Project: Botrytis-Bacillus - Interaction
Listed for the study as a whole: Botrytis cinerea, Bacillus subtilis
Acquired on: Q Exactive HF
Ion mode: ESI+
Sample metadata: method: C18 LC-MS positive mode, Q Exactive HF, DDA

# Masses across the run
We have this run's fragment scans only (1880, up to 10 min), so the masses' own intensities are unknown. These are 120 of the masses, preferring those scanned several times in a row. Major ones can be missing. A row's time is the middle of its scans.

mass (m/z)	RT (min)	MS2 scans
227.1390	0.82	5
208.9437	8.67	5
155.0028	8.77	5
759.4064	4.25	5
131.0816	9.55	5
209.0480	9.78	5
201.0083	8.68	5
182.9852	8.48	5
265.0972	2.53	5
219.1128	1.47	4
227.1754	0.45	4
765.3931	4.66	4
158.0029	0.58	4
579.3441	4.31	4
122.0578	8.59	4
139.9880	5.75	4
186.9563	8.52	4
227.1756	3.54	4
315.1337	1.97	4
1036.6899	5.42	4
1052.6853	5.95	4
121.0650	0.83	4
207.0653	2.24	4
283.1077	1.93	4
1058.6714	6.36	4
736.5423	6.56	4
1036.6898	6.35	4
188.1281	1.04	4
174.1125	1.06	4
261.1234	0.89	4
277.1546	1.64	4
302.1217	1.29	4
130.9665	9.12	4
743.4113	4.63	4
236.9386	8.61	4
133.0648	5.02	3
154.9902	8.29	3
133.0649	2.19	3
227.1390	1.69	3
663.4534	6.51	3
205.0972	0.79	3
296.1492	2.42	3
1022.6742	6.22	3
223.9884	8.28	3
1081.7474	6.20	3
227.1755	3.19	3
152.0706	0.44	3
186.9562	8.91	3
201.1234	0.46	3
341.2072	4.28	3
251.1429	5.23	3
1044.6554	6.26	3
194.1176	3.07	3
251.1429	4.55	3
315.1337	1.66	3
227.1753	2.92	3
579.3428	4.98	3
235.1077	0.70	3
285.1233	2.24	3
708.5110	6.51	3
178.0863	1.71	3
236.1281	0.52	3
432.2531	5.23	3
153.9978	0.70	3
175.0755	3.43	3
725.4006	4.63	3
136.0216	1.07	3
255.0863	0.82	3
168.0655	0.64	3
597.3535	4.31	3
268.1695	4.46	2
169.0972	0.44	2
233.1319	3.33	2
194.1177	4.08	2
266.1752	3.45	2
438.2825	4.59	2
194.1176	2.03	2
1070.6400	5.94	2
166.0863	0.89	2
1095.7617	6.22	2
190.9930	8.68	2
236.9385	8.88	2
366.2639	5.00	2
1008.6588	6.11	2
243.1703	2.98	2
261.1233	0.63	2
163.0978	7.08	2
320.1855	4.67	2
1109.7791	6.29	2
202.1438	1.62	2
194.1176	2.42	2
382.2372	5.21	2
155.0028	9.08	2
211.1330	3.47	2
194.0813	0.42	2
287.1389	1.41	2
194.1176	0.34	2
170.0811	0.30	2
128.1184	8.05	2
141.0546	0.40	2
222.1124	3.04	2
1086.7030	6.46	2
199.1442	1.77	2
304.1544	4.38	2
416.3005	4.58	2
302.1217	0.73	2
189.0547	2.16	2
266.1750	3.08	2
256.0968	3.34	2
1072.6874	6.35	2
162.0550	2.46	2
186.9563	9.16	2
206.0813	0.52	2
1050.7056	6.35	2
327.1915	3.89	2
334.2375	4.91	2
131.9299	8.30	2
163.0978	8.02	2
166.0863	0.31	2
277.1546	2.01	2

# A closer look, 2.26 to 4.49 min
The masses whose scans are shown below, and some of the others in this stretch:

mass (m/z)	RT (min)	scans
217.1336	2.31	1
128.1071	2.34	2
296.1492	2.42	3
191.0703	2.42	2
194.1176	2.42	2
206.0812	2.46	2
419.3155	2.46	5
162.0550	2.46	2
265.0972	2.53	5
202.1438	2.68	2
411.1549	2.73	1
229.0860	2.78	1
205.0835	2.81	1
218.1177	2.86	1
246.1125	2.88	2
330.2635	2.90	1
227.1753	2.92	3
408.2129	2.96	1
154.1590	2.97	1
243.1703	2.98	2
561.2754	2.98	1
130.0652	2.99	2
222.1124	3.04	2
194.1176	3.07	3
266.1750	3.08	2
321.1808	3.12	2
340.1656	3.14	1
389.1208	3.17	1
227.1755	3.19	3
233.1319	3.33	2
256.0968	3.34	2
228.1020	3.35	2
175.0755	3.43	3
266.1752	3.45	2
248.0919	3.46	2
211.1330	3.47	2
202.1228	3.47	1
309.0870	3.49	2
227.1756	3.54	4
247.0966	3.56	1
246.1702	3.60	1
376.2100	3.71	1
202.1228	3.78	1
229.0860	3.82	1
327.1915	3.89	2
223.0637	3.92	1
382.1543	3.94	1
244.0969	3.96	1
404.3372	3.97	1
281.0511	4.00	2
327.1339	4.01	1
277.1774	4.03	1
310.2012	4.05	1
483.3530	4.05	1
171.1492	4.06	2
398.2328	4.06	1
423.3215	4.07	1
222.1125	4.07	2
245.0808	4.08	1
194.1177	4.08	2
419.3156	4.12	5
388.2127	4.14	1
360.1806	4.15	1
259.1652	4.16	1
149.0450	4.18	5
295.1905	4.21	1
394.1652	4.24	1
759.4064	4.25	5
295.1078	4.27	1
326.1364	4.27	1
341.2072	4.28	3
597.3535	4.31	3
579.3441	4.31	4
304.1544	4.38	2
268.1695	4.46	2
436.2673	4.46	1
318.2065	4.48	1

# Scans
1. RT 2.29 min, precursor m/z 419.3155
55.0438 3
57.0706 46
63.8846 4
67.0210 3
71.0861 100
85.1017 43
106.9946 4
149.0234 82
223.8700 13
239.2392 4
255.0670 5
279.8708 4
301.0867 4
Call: Ion C26H43O4+, likely [M+H]+ of C26H42O4; structure open. Confidence 0.96. Likely class: Benzene and substituted derivatives.
Peaks: 149.0234 = C8H5O3+; 85.1017 = C6H13+; 71.0861 = C5H11+; 57.0706 = C4H9+

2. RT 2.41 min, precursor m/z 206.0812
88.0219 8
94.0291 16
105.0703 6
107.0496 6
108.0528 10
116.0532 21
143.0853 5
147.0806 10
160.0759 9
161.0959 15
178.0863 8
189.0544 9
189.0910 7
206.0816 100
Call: Ion formula probably C11H12NO3+. Confidence 0.70.
Peaks: 206.0816 = C11H12NO3+ (precursor); 189.0544 = C11H9O3+; 178.0863 = C10H12NO2+; 160.0759 = C10H10NO+; 147.0806 = C10H11O+; 107.0496 = C7H7O+; 105.0703 = C8H9+; 94.0291 = C5H4NO+

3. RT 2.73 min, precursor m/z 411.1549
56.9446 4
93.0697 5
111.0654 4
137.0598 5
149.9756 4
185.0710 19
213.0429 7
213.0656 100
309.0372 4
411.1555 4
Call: Formula candidates: C14H27N4O8S+ 0.15.

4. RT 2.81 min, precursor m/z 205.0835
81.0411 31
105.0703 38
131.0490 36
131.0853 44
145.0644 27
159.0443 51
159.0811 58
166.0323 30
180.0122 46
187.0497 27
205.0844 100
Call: Ion formula C10H14NaO3+; adduct and structure open. Another ion of the same compound would help confirm this.

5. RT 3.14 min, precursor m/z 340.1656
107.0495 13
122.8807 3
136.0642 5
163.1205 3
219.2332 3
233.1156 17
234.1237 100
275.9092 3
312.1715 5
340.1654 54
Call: Ion C19H22N3O3+, likely [M+H]+ of C19H21N3O3; structure open. Confidence 0.79.
Peaks: 340.1654 = C19H22N3O3+ (precursor); 312.1715 = C18H22N3O2+; 234.1237 = C12H16N3O2+; 233.1156 = C12H15N3O2+•; 107.0495 = C7H7O+

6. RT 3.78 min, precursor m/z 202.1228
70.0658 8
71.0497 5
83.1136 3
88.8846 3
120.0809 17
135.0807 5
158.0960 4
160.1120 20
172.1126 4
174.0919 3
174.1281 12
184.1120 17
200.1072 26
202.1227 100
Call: Ion formula C13H16NO+; adduct and structure open. Confidence 0.99.
Peaks: 202.1227 = C13H16NO+ (precursor); 184.1120 = C13H14N+; 174.1281 = C12H16N+; 174.0919 = C11H12NO+; 172.1126 = C12H14N+; 160.1120 = C11H14N+; 158.0960 = C11H12N+; 135.0807 = C9H11O+; 120.0809 = C8H10N+; 71.0497 = C4H7O+; 70.0658 = C4H8N+

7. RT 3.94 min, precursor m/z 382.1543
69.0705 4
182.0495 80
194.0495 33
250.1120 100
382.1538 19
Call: Likely CSc1nc(NCC=C(C)C)c2ncn(C3OC(CO)C(O)C3O)c2n1 (C16H23N5O4S, [M+H]+). Confidence 0.78. Likely class: Purine nucleosides.
Peaks: 382.1538 = C16H24N5O4S+ (precursor); 250.1120 = C11H16N5S+ (*n1cnc2c(NCC=C(C)C)nc(SC)nc21); 182.0495 = C6H8N5S+
Chance of each structure for C16H23N5O4S [M+H]+: CSc1nc(NCC=C(C)C)c2ncn(C3OC(CO)C(O)C3O)c2n1 (0.78); none of these (0.22)

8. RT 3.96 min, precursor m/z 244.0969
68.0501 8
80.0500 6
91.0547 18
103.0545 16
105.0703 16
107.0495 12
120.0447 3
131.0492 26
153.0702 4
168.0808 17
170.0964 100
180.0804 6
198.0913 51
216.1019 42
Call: Likely 2-(2-formylpyrrol-1-yl)-3-phenylpropanoic acid, O=Cc1cccn1C(Cc1ccccc1)C(=O)O (C14H13NO3, [M+H]+). Confidence 0.71.
Peaks: 216.1019 = C13H14NO2+; 198.0913 = C13H12NO+; 180.0804 = C13H10N+; 170.0964 = C12H12N+; 168.0808 = C12H10N+; 131.0492 = C9H7O+; 107.0495 = C7H7O+; 105.0703 = C8H9+; 103.0545 = C8H7+; 91.0547 = C7H7+ benzyl/tropylium; 80.0500 = C5H6N+; 68.0501 = C4H6N+
Chance of each structure for C14H13NO3 [M+H]+: 2-(2-formylpyrrol-1-yl)-3-phenylpropanoic acid, O=Cc1cccn1C(Cc1ccccc1)C(=O)O (0.71); O=C(O)C1=CCC2C(Cc3ccccc3)C(=O)N12 (0.04); none of these (0.25)

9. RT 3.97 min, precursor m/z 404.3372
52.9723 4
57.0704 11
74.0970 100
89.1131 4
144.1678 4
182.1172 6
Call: Ion formula probably C22H46NO5+. Confidence 0.53.
Peaks: 182.1172 = C10H16NO2+; 74.0970 = C4H12N+; 57.0704 = C4H9+

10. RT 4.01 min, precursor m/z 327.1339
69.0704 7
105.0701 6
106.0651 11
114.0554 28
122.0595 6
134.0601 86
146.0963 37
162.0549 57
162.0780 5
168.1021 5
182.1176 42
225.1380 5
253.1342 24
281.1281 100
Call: Ion C18H19N2O4+, likely [M+H]+ of C18H18N2O4; structure open. Confidence 0.87. Likely class: Carboxylic acids and derivatives.
Peaks: 281.1281 = C17H17N2O2+; 253.1342 = C16H17N2O+; 168.1021 = C9H14NO2+; 162.0549 = C9H8NO2+; 146.0963 = C10H12N+; 134.0601 = C8H8NO+; 122.0595 = C7H8NO+; 114.0554 = C5H8NO2+; 106.0651 = C7H8N+; 105.0701 = C8H9+; 69.0704 = C5H9+

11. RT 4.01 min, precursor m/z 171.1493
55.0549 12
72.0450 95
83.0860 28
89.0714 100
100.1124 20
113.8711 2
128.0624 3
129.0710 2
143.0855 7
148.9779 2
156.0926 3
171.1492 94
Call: Ion C9H19N2O+, likely [M+H]+ of C9H18N2O; structure open. Confidence 0.89.
Peaks: 171.1492 = C9H19N2O+ (precursor); 100.1124 = C6H14N+; 89.0714 = C3H9N2O+; 83.0860 = C6H11+; 72.0450 = C3H6NO+; 55.0549 = C4H7+
Chance of each structure for C9H18N2O [M+H]+: 3-Cyclohexyl-1,1-dimethylurea, CN(C)C(=O)NC1CCCCC1 (0.28); none of these (0.72)

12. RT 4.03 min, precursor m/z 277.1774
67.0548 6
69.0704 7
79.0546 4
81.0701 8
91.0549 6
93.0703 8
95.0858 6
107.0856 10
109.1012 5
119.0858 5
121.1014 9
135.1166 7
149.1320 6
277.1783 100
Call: Ion formula probably C15H26NaO3+. Confidence 0.72.
Peaks: 277.1783 = C15H26NaO3+ (precursor); 149.1320 = C11H17+; 135.1166 = C10H15+; 121.1014 = C9H13+; 119.0858 = C9H11+; 109.1012 = C8H13+; 107.0856 = C8H11+; 95.0858 = C7H11+; 93.0703 = C7H9+; 91.0549 = C7H7+; 81.0701 = C6H9+; 79.0546 = C6H7+; 69.0704 = C5H9+; 67.0548 = C5H7+

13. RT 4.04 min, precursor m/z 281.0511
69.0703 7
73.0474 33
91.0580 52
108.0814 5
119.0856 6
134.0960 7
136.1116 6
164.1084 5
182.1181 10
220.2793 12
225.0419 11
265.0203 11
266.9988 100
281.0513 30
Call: Likely siloxane background ion. Confidence 0.95.

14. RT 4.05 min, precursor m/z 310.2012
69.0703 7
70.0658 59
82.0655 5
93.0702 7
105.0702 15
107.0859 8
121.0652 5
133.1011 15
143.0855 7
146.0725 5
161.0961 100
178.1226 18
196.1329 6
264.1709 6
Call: Ion C17H28NO4+, likely [M+H]+ of C17H27NO4; structure open. Confidence 0.75.
Peaks: 196.1329 = C11H18NO2+; 178.1226 = C11H16NO+; 161.0961 = C11H13O+; 143.0855 = C11H11+; 133.1011 = C10H13+; 121.0652 = C8H9O+; 107.0859 = C8H11+; 105.0702 = C8H9+; 93.0702 = C7H9+; 82.0655 = C5H8N+; 70.0658 = C4H8N+; 69.0703 = C5H9+

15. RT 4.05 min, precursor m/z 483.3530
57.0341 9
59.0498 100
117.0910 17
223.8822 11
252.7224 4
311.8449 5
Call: [M+H]+ of C24H50O9; probably PPG (8), CC(O)COC(C)COC(C)COC(C)COC(C)COC(C)COC(C)COC(C)CO or a near isomer. Confidence 0.76. Likely class: Organooxygen compounds.
Peaks: 117.0910 = C6H13O2+; 59.0498 = C3H7O+; 57.0341 = C3H5O+
Chance of each structure for C24H50O9 [M+H]+: PPG (8), CC(O)COC(C)COC(C)COC(C)COC(C)COC(C)COC(C)COC(C)CO (0.41); CC(O)COC(C)COC(C)COC(C)COCC(C)OCC(C)OCC(C)OCC(C)O (0.06); none of these (0.53)

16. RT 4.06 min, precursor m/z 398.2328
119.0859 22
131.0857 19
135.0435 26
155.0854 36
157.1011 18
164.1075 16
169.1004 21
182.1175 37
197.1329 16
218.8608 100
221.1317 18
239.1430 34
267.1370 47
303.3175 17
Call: Ion formula probably C24H32NO4+. Confidence 0.83.
Peaks: 239.1430 = C17H19O+; 197.1329 = C15H17+; 182.1175 = C10H16NO2+; 164.1075 = C10H14NO+; 157.1011 = C12H13+; 155.0854 = C12H11+; 135.0435 = C8H7O2+; 131.0857 = C10H11+; 119.0859 = C9H11+

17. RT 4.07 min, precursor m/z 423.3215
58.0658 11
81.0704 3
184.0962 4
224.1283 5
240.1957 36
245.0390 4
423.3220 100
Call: Ion C24H43N2O4+, likely [M+H]+ of C24H42N2O4; structure open. Confidence 0.88. Likely class: Carboxylic acids and derivatives.
Peaks: 423.3220 = C24H43N2O4+ (precursor); 240.1957 = C14H26NO2+; 224.1283 = C12H18NO3+; 81.0704 = C6H9+; 58.0658 = C3H8N+
Chance of each structure for C24H42N2O4 [M+H]+: CC1(C)CC2(CC(C)(C)N1)OC1(CCCCCCCCCCC1)N(CC(=O)O)C2=O (in silico) (0.15); none of these (0.85)

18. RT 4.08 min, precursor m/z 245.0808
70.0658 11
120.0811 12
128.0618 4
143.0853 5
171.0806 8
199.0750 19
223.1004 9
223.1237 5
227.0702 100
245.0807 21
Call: Precursor loses H2O to 227.0702, CH2O2 to 199.0750.

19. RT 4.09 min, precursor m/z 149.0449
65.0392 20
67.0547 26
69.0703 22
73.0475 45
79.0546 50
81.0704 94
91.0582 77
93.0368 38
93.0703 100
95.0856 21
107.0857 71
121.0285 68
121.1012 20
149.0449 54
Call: Small ions: 79.0546 C6H7+.

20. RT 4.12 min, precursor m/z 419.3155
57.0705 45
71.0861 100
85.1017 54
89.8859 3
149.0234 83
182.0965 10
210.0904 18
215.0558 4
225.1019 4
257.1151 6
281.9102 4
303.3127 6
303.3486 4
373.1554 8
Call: Ion C26H43O4+, likely [M+H]+ of C26H42O4; structure open. Confidence 0.96. Likely class: Benzene and substituted derivatives.
Peaks: 149.0234 = C8H5O3+; 85.1017 = C6H13+; 71.0861 = C5H11+; 57.0705 = C4H9+

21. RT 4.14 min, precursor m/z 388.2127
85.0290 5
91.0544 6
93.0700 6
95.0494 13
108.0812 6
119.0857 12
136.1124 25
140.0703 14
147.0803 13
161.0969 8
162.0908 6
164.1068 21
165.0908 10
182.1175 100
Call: Formula candidates: C22H30NO5+ 0.15. Small ions: 147.0803 C10H11O+, 136.1124 C9H14N+, 119.0857 C9H11+, 108.0812 C7H10N+, 95.0494 C6H7O+, 93.0700 C7H9+, 91.0544 C7H7+, 85.0290 C4H5O2+.

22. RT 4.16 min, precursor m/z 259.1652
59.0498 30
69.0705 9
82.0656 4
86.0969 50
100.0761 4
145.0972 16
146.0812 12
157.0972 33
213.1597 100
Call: Tentatively CC(C)CC(=NO)C(=O)NC(CC(C)C)C(=O)O or a related isomer (C12H22N2O4, [M+H]+). Confidence 0.59. Likely class: Carboxylic acids and derivatives.
Peaks: 213.1597 = C11H21N2O2+; 157.0972 = C7H13N2O2+; 146.0812 = C6H12NO3+; 145.0972 = C6H13N2O2+; 100.0761 = C5H10NO+; 86.0969 = C5H12N+; 69.0705 = C5H9+; 59.0498 = C3H7O+

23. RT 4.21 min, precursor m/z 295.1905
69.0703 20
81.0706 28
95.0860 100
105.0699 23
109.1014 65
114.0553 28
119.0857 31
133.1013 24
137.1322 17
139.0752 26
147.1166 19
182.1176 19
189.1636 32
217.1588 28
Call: Ion C17H27O4+, likely [M+H]+ of C17H26O4; structure open. Confidence 0.88.
Peaks: 217.1588 = C15H21O+; 189.1636 = C14H21+; 147.1166 = C11H15+; 139.0752 = C8H11O2+; 137.1322 = C10H17+; 133.1013 = C10H13+; 119.0857 = C9H11+; 109.1014 = C8H13+; 105.0699 = C8H9+; 95.0860 = C7H11+; 81.0706 = C6H9+; 69.0703 = C5H9+

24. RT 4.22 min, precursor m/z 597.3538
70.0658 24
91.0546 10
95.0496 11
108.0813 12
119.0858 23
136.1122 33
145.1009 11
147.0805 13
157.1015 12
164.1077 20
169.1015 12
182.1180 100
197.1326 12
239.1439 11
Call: Ion formula probably C34H49N2O7+. Confidence 0.63.
Peaks: 239.1439 = C17H19O+; 197.1326 = C15H17+; 182.1180 = C10H16NO2+; 169.1015 = C13H13+; 164.1077 = C10H14NO+; 157.1015 = C12H13+; 147.0805 = C10H11O+; 145.1009 = C11H13+; 136.1122 = C9H14N+; 119.0858 = C9H11+; 108.0813 = C7H10N+; 95.0496 = C6H7O+; 91.0546 = C7H7+; 70.0658 = C4H8N+

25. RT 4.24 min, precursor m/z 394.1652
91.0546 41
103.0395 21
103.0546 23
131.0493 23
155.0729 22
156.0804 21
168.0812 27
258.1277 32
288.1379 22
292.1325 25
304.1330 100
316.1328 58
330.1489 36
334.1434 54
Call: Ion C23H24NO5+, likely [M+H]+ of C23H23NO5; structure open. Confidence 0.75.
Peaks: 330.1489 = C22H20NO2+; 304.1330 = C20H18NO2+; 288.1379 = C20H18NO+; 258.1277 = C19H16N+; 168.0812 = C12H10N+; 156.0804 = C11H10N+; 155.0729 = C11H9N+•; 131.0493 = C9H7O+; 103.0546 = C8H7+; 103.0395 = C4H7O3+; 91.0546 = C7H7+

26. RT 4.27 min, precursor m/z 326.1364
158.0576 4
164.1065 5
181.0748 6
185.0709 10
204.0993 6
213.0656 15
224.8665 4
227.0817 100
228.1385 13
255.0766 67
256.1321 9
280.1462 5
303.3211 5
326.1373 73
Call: Ion formula C17H21NNaO4+; adduct and structure open. Another ion of the same compound would help confirm this.

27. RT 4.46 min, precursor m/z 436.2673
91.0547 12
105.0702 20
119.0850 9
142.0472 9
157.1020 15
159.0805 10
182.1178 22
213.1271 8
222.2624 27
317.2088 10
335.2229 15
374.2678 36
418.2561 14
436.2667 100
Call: Ion formula probably C22H39NNaO6+. Confidence 0.86.
Peaks: 436.2667 = C22H39NNaO6+ (precursor); 418.2561 = C22H37NNaO5+; 374.2678 = C21H37NNaO3+; 335.2229 = C20H31O4+; 317.2088 = C18H30NaO3+; 213.1271 = C15H17O+; 182.1178 = C10H16NO2+; 159.0805 = C11H11O+; 157.1020 = C12H13+; 142.0472 = C4H9NNaO3+; 119.0850 = C9H11+; 105.0702 = C8H9+; 91.0547 = C7H7+

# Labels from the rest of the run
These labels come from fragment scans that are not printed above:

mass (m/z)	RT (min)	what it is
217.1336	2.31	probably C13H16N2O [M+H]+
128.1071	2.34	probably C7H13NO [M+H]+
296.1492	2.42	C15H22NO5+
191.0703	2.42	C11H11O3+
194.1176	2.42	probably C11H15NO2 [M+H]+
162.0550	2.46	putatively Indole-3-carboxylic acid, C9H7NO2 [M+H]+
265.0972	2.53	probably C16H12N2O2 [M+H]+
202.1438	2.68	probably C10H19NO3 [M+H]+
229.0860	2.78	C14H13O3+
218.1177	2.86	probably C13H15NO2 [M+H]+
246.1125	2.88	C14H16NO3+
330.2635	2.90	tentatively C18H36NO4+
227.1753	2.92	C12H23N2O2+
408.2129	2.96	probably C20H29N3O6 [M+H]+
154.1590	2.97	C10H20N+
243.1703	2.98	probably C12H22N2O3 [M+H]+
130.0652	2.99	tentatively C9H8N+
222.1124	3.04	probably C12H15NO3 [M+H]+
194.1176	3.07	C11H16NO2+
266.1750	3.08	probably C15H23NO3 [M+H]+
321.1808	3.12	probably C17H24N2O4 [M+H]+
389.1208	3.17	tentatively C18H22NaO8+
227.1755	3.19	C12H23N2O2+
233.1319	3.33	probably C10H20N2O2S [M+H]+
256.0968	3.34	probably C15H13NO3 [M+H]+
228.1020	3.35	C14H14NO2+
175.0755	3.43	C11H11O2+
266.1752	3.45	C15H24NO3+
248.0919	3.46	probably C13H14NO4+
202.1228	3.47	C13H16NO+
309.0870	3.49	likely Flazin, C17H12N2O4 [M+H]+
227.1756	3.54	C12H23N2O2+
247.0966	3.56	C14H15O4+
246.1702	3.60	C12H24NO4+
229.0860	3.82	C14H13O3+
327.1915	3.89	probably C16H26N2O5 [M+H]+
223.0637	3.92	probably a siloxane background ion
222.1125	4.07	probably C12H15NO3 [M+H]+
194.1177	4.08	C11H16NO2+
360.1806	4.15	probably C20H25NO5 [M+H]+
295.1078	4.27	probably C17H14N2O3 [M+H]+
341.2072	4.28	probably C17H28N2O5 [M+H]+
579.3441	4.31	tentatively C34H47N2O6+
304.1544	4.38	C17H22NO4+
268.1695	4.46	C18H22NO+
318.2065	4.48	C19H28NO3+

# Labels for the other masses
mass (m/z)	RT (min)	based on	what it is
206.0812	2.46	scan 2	tentatively C11H12NO3+
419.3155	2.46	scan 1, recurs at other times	probably C26H42O4 [M+H]+ (perhaps background, or a peak's tail)
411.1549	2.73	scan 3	not assigned
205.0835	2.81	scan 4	probably C10H14NaO3+
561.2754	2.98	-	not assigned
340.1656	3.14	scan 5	probably C19H21N3O3 [M+H]+
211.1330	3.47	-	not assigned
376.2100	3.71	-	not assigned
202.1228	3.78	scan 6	C13H16NO+
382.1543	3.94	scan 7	likely CSc1nc(NCC=C(C)C)c2ncn(C3OC(CO)C(O)C3O)c2n1, C16H23N5O4S [M+H]+
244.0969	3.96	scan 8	likely 2-(2-formylpyrrol-1-yl)-3-phenylpropanoic acid, C14H13NO3 [M+H]+
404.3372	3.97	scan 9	tentatively C22H46NO5+
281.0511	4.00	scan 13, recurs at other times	probably a siloxane background ion (perhaps background, or a peak's tail)
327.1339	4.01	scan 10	probably C18H18N2O4 [M+H]+
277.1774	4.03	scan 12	tentatively C15H26NaO3+
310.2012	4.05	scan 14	probably C17H27NO4 [M+H]+
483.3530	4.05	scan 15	likely PPG (8) or an isomer, C24H50O9 [M+H]+, usually a lab contaminant
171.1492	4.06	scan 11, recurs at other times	probably C9H18N2O [M+H]+ (perhaps background, or a peak's tail)
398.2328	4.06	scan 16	tentatively C24H32NO4+
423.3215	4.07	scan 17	probably C24H42N2O4 [M+H]+
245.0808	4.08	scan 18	not assigned
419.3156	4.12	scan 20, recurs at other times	probably C26H42O4 [M+H]+ (perhaps background, or a peak's tail)
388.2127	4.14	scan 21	not assigned
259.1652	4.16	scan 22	tentatively CC(C)CC(=NO)C(=O)NC(CC(C)C)C(=O)O or an isomer, C12H22N2O4 [M+H]+
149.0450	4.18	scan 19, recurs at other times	not assigned (perhaps background, or a peak's tail)
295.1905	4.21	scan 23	probably C17H26O4 [M+H]+
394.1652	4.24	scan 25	probably C23H23NO5 [M+H]+
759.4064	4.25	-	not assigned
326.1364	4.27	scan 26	probably C17H21NNaO4+
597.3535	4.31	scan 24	tentatively C34H49N2O7+
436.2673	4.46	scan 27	tentatively C22H39NNaO6+